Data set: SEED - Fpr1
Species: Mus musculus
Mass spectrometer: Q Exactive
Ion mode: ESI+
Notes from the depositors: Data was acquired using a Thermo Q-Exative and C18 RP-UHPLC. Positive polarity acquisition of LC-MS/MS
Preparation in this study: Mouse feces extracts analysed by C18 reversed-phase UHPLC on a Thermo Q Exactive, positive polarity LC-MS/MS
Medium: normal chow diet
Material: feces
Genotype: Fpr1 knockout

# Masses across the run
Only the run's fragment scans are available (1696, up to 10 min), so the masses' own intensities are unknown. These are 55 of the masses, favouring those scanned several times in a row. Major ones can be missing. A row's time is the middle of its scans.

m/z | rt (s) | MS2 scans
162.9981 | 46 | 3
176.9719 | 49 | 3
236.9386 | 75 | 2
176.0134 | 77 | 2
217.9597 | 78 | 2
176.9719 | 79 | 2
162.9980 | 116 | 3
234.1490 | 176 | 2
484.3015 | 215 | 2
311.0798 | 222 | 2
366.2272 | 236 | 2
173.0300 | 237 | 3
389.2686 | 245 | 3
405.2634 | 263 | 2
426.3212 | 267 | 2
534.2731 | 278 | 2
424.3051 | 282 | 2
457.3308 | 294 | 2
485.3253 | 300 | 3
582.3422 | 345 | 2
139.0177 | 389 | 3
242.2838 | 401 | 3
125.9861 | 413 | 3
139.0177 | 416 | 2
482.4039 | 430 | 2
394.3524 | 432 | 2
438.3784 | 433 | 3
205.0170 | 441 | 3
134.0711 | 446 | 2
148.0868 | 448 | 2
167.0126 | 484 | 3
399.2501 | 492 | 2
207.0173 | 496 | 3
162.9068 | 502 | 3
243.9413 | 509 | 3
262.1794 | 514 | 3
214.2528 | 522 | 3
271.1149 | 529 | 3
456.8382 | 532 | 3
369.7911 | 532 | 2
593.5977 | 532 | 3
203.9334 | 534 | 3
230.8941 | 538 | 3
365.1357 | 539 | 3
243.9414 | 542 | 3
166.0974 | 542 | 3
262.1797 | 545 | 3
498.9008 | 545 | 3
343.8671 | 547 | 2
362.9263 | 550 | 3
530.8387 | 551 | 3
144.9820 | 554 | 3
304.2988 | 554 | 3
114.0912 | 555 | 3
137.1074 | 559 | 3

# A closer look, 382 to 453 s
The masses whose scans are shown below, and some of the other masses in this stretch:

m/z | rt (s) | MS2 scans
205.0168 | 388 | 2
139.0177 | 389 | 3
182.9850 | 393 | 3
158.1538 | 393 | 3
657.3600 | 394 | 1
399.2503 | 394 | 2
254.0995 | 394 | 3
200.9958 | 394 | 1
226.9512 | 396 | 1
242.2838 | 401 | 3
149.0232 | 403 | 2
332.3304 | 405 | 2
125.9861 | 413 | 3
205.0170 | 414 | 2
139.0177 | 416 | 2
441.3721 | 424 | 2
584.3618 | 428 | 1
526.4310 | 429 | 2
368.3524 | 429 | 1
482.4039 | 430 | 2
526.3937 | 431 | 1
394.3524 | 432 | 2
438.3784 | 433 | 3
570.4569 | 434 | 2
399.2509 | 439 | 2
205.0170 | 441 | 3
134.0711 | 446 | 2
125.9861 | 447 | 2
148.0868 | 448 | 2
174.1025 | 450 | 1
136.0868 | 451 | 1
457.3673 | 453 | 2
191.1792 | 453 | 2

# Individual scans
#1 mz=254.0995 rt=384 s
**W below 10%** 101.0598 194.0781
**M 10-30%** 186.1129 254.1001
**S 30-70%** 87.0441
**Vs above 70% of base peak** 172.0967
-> Tentatively 2-[acetyl(2-acetyloxyethyl)amino]ethyl acetate, CC(=O)OCCN(CCOC(C)=O)C(C)=O (C10H17NO5, [M+Na]+). Class: Carboxylic acids and derivatives.
Peak formulas, by exact mass: 254.1001 C10H17NNaO5+ precursor; 194.0781 C8H13NNaO3+ loss of C2H4O2; 186.1129 C9H16NO3+ loss of CHNaO2; 172.0967 C8H14NO3+ loss of C2H3NaO2; 101.0598 C5H9O2+; 87.0441 C4H7O2+
Structure candidates for C10H17NO5 [M+Na]+, most likely first: 2-[acetyl(2-acetyloxyethyl)amino]ethyl acetate, CC(=O)OCCN(CCOC(C)=O)C(C)=O 0.65; other 0.35

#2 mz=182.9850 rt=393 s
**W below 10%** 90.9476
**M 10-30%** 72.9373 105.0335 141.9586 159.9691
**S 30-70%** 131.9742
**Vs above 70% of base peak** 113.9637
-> Reads as inorganic or metal-containing ion.

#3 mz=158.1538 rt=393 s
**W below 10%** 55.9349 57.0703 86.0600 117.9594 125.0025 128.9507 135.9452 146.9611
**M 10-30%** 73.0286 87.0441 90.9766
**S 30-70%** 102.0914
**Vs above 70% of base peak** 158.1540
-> Best ion formula, uncertain: C9H20NO+.

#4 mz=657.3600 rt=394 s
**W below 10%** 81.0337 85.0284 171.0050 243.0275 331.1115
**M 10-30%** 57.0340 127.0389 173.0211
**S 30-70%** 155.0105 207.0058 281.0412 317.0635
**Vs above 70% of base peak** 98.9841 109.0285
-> Low-mass fragments fit 127.0389 C6H7O3+, 109.0285 C6H5O2+, 85.0284 C4H5O2+, 81.0337 C5H5O+, 57.0340 C3H5O+. Ranked ion formulas (unconfirmed): C35H54NaO10+ 0.26. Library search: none.

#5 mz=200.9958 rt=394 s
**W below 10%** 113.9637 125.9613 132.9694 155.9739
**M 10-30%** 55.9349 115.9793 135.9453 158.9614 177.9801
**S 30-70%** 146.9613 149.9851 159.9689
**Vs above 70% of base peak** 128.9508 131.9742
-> Reads as inorganic or metal-containing ion.

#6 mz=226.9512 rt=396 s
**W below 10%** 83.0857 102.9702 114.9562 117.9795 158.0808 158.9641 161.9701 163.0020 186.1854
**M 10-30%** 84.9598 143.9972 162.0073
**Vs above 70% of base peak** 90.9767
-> Reads as salt cluster ion.

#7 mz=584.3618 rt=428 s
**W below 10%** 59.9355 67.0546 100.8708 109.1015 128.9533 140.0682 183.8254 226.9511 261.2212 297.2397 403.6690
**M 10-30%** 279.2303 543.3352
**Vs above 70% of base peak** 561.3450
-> Low-mass fragments fit 109.1015 C8H13+, 67.0546 C5H7+. No formula scored well. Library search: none.

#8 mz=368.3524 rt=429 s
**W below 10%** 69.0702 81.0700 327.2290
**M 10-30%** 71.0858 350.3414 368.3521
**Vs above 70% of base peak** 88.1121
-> Likely formula C23H45NO2 ([M+H]+, ion C23H46NO2+).
Peak formulas, by exact mass: 368.3521 C23H46NO2+ precursor; 350.3414 C23H44NO+ loss of H2O; 88.1121 C5H14N+; 81.0700 C6H9+; 71.0858 C5H11+; 69.0702 C5H9+

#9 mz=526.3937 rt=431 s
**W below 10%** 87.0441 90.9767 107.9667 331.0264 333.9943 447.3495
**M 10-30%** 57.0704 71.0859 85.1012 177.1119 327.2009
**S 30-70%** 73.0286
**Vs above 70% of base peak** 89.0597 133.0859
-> Likely formula C26H52O9 ([M+NH4]+, ion C26H56NO9+). Class: Carboxylic acids and derivatives.
Peak formulas, by exact mass: 327.2009 C14H31O8+; 177.1119 C8H17O4+; 133.0859 C6H13O3+; 89.0597 C4H9O2+; 87.0441 C4H7O2+; 85.1012 C6H13+; 73.0286 C3H5O2+; 71.0859 C5H11+; 57.0704 C4H9+
Structure candidates for C26H52O9 [M+NH4]+, most likely first: CCCCCCCCCCCOCCOCCOCCOCCOCCOCCOCCOC=O (in silico) 0.09; CCCCCCCCCCCC(=O)OCCOCCOCCOCCOCCOCCOCCO 0.06; other 0.85

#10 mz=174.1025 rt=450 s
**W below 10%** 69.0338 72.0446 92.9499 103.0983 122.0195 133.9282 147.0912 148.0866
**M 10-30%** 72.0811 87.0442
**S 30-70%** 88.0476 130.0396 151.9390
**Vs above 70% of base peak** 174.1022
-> Best ion formula, uncertain: C10H12N3+. This spectrum alone may not be enough to confirm it.

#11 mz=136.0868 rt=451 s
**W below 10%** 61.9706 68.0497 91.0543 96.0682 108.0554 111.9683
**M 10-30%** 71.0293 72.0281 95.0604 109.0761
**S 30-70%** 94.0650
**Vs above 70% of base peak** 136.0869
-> Ion formula C7H10N3+; adduct and structure open.
Peak formulas, by exact mass: 136.0869 C7H10N3+ precursor; 109.0761 C6H9N2+ loss of HCN; 108.0554 C5H6N3+ loss of C2H4; 95.0604 C5H7N2+ loss of C2H3N; 94.0650 C6H8N+ loss of CH2N2; 68.0497 C4H6N+ loss of C3H4N2

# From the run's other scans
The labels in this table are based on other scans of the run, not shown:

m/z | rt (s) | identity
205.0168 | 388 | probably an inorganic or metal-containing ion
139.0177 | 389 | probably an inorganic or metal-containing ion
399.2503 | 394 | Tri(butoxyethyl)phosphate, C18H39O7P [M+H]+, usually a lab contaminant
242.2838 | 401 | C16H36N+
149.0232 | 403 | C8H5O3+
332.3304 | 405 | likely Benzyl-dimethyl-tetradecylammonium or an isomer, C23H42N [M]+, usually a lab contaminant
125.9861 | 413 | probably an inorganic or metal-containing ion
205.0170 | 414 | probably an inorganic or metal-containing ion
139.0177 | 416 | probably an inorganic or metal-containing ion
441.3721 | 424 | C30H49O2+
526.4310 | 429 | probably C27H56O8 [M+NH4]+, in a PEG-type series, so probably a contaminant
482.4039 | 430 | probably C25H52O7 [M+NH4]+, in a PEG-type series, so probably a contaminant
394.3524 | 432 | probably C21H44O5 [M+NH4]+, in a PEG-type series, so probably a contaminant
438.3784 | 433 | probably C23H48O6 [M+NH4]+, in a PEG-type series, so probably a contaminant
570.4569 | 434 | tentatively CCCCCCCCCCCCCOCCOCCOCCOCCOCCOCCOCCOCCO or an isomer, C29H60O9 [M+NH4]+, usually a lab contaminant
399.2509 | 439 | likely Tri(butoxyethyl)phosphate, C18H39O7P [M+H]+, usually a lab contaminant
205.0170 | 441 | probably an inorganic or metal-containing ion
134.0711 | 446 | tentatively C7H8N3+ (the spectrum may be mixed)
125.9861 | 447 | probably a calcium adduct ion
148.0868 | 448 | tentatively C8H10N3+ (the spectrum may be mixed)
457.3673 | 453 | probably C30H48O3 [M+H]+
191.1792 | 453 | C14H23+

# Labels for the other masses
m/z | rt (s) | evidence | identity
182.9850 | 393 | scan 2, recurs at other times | probably an inorganic or metal-containing ion (perhaps background, or a peak's tail)
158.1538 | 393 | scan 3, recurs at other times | tentatively C9H20NO+ (perhaps background, or a peak's tail)
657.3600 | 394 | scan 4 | unlabelled
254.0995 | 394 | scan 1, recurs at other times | tentatively 2-[acetyl(2-acetyloxyethyl)amino]ethyl acetate, C10H17NO5 [M+Na]+, usually a lab contaminant (perhaps background, or a peak's tail)
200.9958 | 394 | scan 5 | probably an inorganic or metal-containing ion
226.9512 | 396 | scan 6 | probably a salt cluster ion
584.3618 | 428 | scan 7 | unlabelled
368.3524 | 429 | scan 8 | probably C23H45NO2 [M+H]+
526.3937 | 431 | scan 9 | probably C26H52O9 [M+NH4]+
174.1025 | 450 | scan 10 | tentatively C10H12N3+
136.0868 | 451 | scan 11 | C7H10N3+